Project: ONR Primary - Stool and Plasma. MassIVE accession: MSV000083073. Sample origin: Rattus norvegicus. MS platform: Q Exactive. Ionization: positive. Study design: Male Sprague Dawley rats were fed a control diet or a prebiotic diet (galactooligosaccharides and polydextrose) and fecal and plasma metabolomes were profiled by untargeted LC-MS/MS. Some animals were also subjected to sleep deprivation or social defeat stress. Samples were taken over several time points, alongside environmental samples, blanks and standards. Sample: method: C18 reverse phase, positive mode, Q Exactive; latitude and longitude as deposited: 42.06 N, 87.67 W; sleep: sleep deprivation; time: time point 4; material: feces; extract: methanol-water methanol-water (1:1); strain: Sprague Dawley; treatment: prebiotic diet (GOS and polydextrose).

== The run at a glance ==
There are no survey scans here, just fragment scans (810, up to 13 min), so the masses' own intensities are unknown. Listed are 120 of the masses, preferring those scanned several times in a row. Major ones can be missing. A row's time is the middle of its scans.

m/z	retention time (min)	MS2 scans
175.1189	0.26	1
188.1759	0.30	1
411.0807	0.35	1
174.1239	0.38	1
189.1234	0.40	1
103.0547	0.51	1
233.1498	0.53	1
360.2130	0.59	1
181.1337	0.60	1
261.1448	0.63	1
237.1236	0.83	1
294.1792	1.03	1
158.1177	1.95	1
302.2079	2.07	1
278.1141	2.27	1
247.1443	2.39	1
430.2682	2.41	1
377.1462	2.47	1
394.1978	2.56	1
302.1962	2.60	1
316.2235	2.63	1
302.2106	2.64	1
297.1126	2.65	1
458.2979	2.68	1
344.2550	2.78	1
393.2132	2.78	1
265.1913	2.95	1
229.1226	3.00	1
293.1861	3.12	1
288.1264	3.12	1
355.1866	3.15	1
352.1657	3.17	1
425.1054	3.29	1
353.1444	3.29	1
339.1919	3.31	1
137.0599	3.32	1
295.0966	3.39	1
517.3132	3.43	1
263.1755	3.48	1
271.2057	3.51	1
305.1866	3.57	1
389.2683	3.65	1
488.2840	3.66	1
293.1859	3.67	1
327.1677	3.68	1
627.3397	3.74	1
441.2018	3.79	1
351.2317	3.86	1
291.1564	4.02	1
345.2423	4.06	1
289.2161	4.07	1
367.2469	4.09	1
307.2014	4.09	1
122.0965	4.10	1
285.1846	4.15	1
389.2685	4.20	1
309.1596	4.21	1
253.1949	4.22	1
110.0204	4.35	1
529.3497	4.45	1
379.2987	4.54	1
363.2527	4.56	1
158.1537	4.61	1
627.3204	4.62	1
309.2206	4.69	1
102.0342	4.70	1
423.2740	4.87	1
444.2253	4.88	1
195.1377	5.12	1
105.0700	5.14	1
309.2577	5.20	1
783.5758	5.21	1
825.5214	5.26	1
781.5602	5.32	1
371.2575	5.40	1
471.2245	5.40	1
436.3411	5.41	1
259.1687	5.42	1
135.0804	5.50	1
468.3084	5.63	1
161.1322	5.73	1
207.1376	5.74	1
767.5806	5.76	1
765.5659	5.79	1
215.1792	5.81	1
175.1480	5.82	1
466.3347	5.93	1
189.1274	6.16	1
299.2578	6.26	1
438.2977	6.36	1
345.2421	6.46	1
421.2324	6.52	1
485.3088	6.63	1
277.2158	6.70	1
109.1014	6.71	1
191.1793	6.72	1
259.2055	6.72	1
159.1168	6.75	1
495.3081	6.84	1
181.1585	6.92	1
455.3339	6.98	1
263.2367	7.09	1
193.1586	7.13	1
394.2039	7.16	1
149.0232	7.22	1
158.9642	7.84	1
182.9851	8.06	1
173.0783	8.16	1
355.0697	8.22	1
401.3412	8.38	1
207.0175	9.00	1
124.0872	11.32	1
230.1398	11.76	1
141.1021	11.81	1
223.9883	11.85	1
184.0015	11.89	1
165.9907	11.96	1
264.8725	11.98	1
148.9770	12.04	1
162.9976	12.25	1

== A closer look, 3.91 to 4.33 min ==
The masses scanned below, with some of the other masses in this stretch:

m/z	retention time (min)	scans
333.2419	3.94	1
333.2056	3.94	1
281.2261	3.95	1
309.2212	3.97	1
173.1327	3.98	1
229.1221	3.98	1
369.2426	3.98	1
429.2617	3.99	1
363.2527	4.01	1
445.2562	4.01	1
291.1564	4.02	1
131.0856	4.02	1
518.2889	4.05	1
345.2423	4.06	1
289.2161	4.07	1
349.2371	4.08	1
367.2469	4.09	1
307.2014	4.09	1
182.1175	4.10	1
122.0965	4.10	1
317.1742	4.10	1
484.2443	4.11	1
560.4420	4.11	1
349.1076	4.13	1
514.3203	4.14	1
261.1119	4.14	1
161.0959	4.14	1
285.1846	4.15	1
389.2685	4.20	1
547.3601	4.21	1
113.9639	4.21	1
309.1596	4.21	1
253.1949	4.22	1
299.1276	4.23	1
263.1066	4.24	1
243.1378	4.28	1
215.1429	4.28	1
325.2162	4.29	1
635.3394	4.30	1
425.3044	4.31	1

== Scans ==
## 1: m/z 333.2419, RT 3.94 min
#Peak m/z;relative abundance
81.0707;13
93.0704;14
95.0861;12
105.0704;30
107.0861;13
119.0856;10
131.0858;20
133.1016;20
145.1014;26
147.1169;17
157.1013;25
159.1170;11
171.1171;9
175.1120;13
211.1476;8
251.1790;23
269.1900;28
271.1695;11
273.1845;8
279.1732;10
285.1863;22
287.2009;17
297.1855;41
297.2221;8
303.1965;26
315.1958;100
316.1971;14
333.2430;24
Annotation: Ion formula C21H33O3+; adduct and structure open. A better scan would help confirm this. Estimated probability 0.98.
Candidates, with the chance of each:
- Alfaxalone, CC(=O)C1CCC2C3CCC4CC(O)CCC4(C)C3C(=O)CC12C as [M+H]+ (0.26)
- Pregnanetriolone, CC(O)C1(O)CCC2C3CCC4CC(O)CCC4(C)C3C(=O)CC21C as [M+H-H2O]+ (0.13)
- Tetrahydrocorticosterone, CC12CC(O)C3C(CCC4CC(O)CCC43C)C1CCC2C(=O)CO as [M+H-H2O]+ (0.13)
- 21-Hydroxypregnenolone, CC12CCC(O)CC1=CCC1C2CCC2(C)C(C(=O)CO)CCC12 as [M+H]+ (0.12)
- none of these (0.36)
Peak formulas, by exact mass:
- 333.2430 = C21H33O3+ precursor
- 303.1965 = C19H27O3+ (loss of C2H6)
- 297.2221 = C21H29O+ (loss of 2 H2O)
- 287.2009 = C19H27O2+ (loss of C2H6O)
- 285.1863 = C19H25O2+
- 273.1845 = C18H25O2+ (loss of C3H8O)
- 271.1695 = C18H23O2+
- 269.1900 = C19H25O+
- 251.1790 = C19H23+
- 175.1120 = C12H15O+
- 171.1171 = C13H15+
- 159.1170 = C12H15+
- 157.1013 = C12H13+
- 147.1169 = C11H15+
- 145.1014 = C11H13+
- 133.1016 = C10H13+
- 131.0858 = C10H11+
- 119.0856 = C9H11+
- 107.0861 = C8H11+
- 105.0704 = C8H9+
- 95.0861 = C7H11+
- 93.0704 = C7H9+
- 81.0707 = C6H9+

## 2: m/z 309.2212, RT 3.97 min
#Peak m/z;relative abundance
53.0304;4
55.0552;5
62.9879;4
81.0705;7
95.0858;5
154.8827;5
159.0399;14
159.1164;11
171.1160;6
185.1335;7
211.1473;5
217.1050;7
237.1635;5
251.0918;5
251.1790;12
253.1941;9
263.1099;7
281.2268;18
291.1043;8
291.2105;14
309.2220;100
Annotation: Ion formula C22H29O+; adduct and structure open. A better scan would help confirm this. Estimated probability 0.90.
Peak formulas, by exact mass:
- 309.2220 = C22H29O+ precursor
- 291.2105 = C22H27+ (loss of H2O)
- 281.2268 = C21H29+ (loss of CO)
- 251.1790 = C19H23+ (loss of C3H6O)
- 237.1635 = C18H21+ (loss of C4H8O)
- 185.1335 = C14H17+
- 159.1164 = C12H15+
- 95.0858 = C7H11+
- 81.0705 = C6H9+
- 55.0552 = C4H7+

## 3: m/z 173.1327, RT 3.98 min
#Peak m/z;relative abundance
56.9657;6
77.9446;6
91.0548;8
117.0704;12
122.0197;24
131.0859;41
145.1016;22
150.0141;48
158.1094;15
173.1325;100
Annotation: Ion formula C13H17+; adduct and structure open. Estimated probability 1.00.
Candidates, with the chance of each:
- 4,6,7-trimethyl-1,2,3,4-tetrahydronaphthalen-1-ol, Cc1cc2c(cc1C)C(O)CCC2C as [M+H-H2O]+ (0.10)
- 2,2,4,7-tetramethyl-1,3-dihydroinden-1-ol, Cc1ccc(C)c2c1CC(C)(C)C2O as [M+H-H2O]+ (0.04)
- 1,1,6-Trimethyl-1,2-dihydronaphthalene, Cc1ccc2c(c1)C=CCC2(C)C as [M+H]+ (0.03)
- none of these (0.83)
Peak formulas, by exact mass:
- 173.1325 = C13H17+ precursor
- 158.1094 = C12H14+•
- 145.1016 = C11H13+ (loss of C2H4)
- 131.0859 = C10H11+ (loss of C3H6)
- 117.0704 = C9H9+ (loss of C4H8)
- 91.0548 = C7H7+ (loss of C6H10)

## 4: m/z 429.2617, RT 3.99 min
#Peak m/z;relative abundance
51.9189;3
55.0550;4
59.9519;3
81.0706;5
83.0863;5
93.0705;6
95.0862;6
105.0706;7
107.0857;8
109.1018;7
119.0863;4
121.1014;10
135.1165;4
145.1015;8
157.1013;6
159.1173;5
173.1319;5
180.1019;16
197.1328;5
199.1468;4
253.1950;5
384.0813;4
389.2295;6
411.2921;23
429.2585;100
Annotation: Fragments with one fitting formula: 159.1173 C12H15+, 157.1013 C12H13+, 145.1015 C11H13+, 135.1165 C10H15+, 121.1014 C9H13+, 119.0863 C9H11+, 109.1018 C8H13+, 107.0857 C8H11+, 105.0706 C8H9+, 95.0862 C7H11+, 93.0705 C7H9+, 83.0863 C6H11+, 81.0706 C6H9+, 55.0550 C4H7+.

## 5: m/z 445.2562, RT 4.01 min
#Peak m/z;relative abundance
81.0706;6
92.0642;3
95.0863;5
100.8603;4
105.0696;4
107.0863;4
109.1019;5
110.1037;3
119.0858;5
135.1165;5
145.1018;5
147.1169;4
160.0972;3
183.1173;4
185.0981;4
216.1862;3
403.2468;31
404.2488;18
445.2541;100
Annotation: Precursor loses C2H2O to 403.2468. Fragments with one fitting formula: 160.0972 C7H14NO3+, 147.1169 C11H15+, 145.1018 C11H13+, 135.1165 C10H15+, 119.0858 C9H11+, 109.1019 C8H13+, 107.0863 C8H11+, 105.0696 C8H9+, 95.0863 C7H11+, 81.0706 C6H9+.

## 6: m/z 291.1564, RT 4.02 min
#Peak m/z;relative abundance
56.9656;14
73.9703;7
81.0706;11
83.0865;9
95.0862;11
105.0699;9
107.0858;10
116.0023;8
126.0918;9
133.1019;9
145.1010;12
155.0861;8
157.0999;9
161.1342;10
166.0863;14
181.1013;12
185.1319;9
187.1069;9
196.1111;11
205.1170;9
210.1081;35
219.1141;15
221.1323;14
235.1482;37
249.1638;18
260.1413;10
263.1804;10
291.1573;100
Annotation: Best ion formula, uncertain: C15H24NaO4+. A better scan would help confirm this.

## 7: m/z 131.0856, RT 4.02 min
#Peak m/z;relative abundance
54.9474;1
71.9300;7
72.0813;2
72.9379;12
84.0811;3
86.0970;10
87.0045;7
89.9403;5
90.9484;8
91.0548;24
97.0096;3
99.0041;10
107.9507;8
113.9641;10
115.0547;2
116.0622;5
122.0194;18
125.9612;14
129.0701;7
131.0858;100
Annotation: Fragments with one fitting formula: 129.0701 C10H9+, 115.0547 C9H7+, 91.0548 C7H7+. Often a marker: 91.0548 (benzyl or tropylium); isomers are possible.

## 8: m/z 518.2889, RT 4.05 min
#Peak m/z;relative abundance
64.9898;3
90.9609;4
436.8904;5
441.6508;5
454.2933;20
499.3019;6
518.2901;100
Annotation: Best ion formula, uncertain: C27H45NNaO5S+. A better scan would help confirm this. Estimated probability 0.69.
Peak formulas, by exact mass:
- 518.2901 = C27H45NNaO5S+ precursor
- 454.2933 = C26H41NNaO4+ (loss of CH4OS)
- 90.9609 = C3NaS+

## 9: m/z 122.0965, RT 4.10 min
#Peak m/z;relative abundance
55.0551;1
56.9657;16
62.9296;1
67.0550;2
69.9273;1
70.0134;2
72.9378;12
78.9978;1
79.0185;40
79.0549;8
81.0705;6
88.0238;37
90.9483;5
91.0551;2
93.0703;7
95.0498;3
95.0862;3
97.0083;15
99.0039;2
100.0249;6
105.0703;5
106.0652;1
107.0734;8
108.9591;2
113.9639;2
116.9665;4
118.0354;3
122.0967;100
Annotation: Likely formula C8H11N ([M+H]+, ion C8H12N+).

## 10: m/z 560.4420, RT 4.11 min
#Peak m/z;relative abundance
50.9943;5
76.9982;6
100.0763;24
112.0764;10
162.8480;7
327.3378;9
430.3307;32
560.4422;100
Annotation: Likely formula C33H57N3O4 ([M+H]+, ion C33H58N3O4+). Estimated probability 0.74.
Candidates for C33H57N3O4 [M+H]+, with the chance of each:
- CC(=O)NCCCCNCCCNC(=O)CC=C(C)C1CCC2C3C(O)CC4CC(O)CCC4(C)C3CCC12C (in silico) (0.17)
- none of these (0.83)
Peak formulas, by exact mass:
- 560.4422 = C33H58N3O4+ precursor
- 430.3307 = C27H44NO3+
- 327.3378 = C20H43N2O+
- 112.0764 = C6H10NO+
- 100.0763 = C5H10NO+

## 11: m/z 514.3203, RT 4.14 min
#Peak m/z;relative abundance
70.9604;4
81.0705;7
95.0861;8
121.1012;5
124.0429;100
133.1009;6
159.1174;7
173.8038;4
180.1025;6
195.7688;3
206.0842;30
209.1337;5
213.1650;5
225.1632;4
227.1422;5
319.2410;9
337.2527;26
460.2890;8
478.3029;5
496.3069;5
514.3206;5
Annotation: Tentatively CC(CCC(=O)NCCS(C)(=O)=O)C1CCC2C3C(O)CC4CC(O)CCC4(C)C3CC(O)C12C or a related isomer (C27H47NO6S, [M+H]+). Estimated probability 0.51.
Candidates for C27H47NO6S [M+H]+, with the chance of each:
- CC(CCC(=O)NCCS(C)(=O)=O)C1CCC2C3C(O)CC4CC(O)CCC4(C)C3CC(O)C12C (0.25)
- CC(CCC(=O)NCCS(C)(=O)=O)C1CCC2C3C(O)C(O)C4CC(O)CCC4(C)C3CCC12C (in silico) (0.06)
- none of these (0.69)
Peak formulas, by exact mass:
- 514.3206 = C27H48NO6S+ precursor
- 460.2890 = C27H42NO3S+ (loss of 3 H2O)
- 337.2527 = C24H33O+
- 225.1632 = C17H21+
- 213.1650 = C16H21+
- 209.1337 = C16H17+
- 206.0842 = C8H16NO3S+
- 180.1025 = C10H14NO2+
- 159.1174 = C12H15+
- 133.1009 = C10H13+
- 124.0429 = C3H10NO2S+
- 121.1012 = C9H13+
- 95.0861 = C7H11+
- 81.0705 = C6H9+

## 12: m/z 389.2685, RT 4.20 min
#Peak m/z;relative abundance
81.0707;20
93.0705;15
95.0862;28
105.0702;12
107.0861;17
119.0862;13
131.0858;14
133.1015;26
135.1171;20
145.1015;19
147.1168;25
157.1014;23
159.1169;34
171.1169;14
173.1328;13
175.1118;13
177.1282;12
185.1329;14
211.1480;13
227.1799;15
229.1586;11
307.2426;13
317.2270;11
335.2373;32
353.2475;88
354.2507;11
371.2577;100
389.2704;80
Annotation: Likely formula C24H40O6 ([M+H-2H2O]+, ion C24H37O4+). Estimated probability 0.81.
Candidates, with the chance of each:
- 3beta,7alpha,12alpha-Trihydroxychol-5-en-24-oic Acid, CC(CCC(=O)O)C1CCC2C3C(O)C=C4CC(O)CCC4(C)C3CC(O)C12C as [M+H-H2O]+ (0.11)
- CC(CCC(=O)O)C1CCC2C3C(O)C(O)C4CC(O)CCC4(C)C3CC(O)C12C as [M+H-2H2O]+ (0.05)
- CC(CCC(=O)O)C1CCC2C3C(=O)C(O)C4CC(O)CCC4(C)C3CCC12C as [M+H-H2O]+ (0.04)
- none of these (0.80)
Peak formulas, by exact mass:
- 389.2704 = C24H37O4+ precursor
- 371.2577 = C24H35O3+ (loss of H2O)
- 353.2475 = C24H33O2+ (loss of 2 H2O)
- 335.2373 = C24H31O+ (loss of 3 H2O)
- 317.2270 = C24H29+
- 307.2426 = C23H31+
- 229.1586 = C16H21O+
- 227.1799 = C17H23+
- 211.1480 = C16H19+
- 185.1329 = C14H17+
- 177.1282 = C12H17O+
- 175.1118 = C12H15O+
- 173.1328 = C13H17+
- 171.1169 = C13H15+
- 159.1169 = C12H15+
- 157.1014 = C12H13+
- 147.1168 = C11H15+
- 145.1015 = C11H13+
- 135.1171 = C10H15+
- 133.1015 = C10H13+
- 131.0858 = C10H11+
- 119.0862 = C9H11+
- 107.0861 = C8H11+
- 105.0702 = C8H9+
- 95.0862 = C7H11+
- 93.0705 = C7H9+
- 81.0707 = C6H9+

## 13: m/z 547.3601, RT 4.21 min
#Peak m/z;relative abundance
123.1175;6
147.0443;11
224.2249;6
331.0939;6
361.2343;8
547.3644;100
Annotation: Best ion formula, uncertain: C30H52NaO7+. A better scan would help confirm this. Estimated probability 0.77.
Peak formulas, by exact mass:
- 547.3644 = C30H52NaO7+ precursor
- 361.2343 = C20H34NaO4+
- 147.0443 = C9H7O2+
- 123.1175 = C9H15+

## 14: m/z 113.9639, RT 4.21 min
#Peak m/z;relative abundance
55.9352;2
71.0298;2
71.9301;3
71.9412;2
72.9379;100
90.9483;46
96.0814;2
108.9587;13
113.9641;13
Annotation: Probably not a sample metabolite as such: iron adduct ion, FeC2H4NO+. Estimated probability 0.97.

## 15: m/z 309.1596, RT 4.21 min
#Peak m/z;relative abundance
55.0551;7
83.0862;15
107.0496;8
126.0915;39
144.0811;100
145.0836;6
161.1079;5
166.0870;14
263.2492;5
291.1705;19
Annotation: Best ion formula, uncertain: C19H21N2O2+. Estimated probability 0.68.
Peak formulas, by exact mass:
- 166.0870 = C9H12NO2+
- 161.1079 = C10H13N2+
- 144.0811 = C10H10N+
- 126.0915 = C7H12NO+
- 107.0496 = C7H7O+
- 83.0862 = C6H11+
- 55.0551 = C4H7+

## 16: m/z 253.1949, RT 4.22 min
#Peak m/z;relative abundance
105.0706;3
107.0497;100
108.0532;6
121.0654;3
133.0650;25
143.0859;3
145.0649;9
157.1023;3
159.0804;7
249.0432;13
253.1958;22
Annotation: Ion formula C19H25+; adduct and structure open. A better scan would help confirm this. Much of the strong signal is not assigned to this ion.

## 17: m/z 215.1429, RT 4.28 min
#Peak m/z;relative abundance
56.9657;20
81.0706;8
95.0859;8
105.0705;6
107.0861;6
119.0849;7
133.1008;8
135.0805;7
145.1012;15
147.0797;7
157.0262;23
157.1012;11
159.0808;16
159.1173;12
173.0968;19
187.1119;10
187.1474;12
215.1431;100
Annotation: Ion formula C15H19O+; adduct and structure open. Estimated probability 1.00.
Candidates for C15H20O2 [M+H-H2O]+, with the chance of each:
- C=C1C(=O)OC2CC3(C)CCCC(=C)C3CC12 (0.26)
- Frullanolide, C=C1C(=O)OC2C3=C(C)CCCC3(C)CCC12 (0.05)
- none of these (0.69)
Peak formulas, by exact mass:
- 215.1431 = C15H19O+ precursor
- 187.1119 = C13H15O+ (loss of C2H4)
- 173.0968 = C12H13O+ (loss of C3H6)
- 159.1173 = C12H15+ (loss of C3H4O)
- 159.0808 = C11H11O+ (loss of C4H8)
- 157.1012 = C12H13+ (loss of C3H6O)
- 145.1012 = C11H13+ (loss of C4H6O)
- 135.0805 = C9H11O+ (loss of C6H8)
- 133.1008 = C10H13+ (loss of C5H6O)
- 119.0849 = C9H11+ (loss of C6H8O)
- 107.0861 = C8H11+
- 105.0705 = C8H9+
- 95.0859 = C7H11+
- 81.0706 = C6H9+

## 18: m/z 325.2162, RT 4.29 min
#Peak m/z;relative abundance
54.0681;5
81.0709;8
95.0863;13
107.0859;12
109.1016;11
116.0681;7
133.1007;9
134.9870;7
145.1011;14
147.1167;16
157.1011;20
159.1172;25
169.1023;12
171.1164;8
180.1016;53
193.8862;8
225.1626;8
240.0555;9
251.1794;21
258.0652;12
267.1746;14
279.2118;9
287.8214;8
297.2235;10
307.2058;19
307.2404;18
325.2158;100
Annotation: Ion formula C22H29O2+; adduct and structure open. Estimated probability 1.00.
Peak formulas, by exact mass:
- 325.2158 = C22H29O2+ precursor
- 307.2058 = C22H27O+ (loss of H2O)
- 297.2235 = C21H29O+ (loss of CO)
- 279.2118 = C21H27+ (loss of CH2O2)
- 267.1746 = C19H23O+ (loss of C3H6O)
- 251.1794 = C19H23+ (loss of C3H6O2)
- 171.1164 = C13H15+
- 169.1023 = C13H13+
- 159.1172 = C12H15+
- 157.1011 = C12H13+
- 147.1167 = C11H15+
- 145.1011 = C11H13+
- 133.1007 = C10H13+
- 109.1016 = C8H13+
- 107.0859 = C8H11+
- 95.0863 = C7H11+
- 81.0709 = C6H9+

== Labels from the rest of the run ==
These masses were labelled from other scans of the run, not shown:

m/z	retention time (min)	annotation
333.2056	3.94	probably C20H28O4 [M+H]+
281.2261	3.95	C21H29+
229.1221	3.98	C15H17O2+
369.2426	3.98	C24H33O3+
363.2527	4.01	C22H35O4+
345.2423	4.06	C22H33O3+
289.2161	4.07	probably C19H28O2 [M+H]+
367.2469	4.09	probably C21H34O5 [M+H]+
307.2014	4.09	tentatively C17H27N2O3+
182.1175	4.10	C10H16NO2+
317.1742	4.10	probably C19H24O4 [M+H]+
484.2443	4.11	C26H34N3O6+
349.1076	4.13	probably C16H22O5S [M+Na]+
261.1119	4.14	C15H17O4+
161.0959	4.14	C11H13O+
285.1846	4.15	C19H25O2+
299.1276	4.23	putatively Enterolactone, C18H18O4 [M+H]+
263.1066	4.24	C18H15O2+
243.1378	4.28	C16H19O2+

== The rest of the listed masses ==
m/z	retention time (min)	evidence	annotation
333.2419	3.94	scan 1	probably C21H33O3+
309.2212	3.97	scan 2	probably C22H29O+
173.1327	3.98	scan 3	C13H17+
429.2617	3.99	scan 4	unassigned
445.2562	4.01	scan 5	unassigned
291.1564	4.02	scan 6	tentatively C15H24NaO4+
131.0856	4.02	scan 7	unassigned
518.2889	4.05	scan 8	tentatively C27H45NNaO5S+
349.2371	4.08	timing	probably [M+H-H2O]+ of the molecule that gives 367.2469 (C21H34O5)
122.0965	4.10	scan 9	probably C8H11N [M+H]+
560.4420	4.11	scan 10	probably C33H57N3O4 [M+H]+
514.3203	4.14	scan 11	tentatively CC(CCC(=O)NCCS(C)(=O)=O)C1CCC2C3C(O)CC4CC(O)CCC4(C)C3CC(O)C12C or an isomer, C27H47NO6S [M+H]+
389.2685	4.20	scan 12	probably C24H40O6 [M+H-2H2O]+
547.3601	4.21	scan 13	tentatively C30H52NaO7+
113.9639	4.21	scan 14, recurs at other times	probably an iron adduct ion (perhaps background, or a peak's tail)
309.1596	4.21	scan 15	tentatively C19H21N2O2+
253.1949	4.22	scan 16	probably C19H25+ (the spectrum may be mixed)
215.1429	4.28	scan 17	C15H19O+
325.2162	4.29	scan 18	C22H29O2+
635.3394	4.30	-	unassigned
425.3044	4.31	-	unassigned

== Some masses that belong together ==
- At 4.09 min, 2 masses probably come from one molecule, C21H34O5: 367.2469 [M+H]+ and 349.2371 [M+H-H2O]+.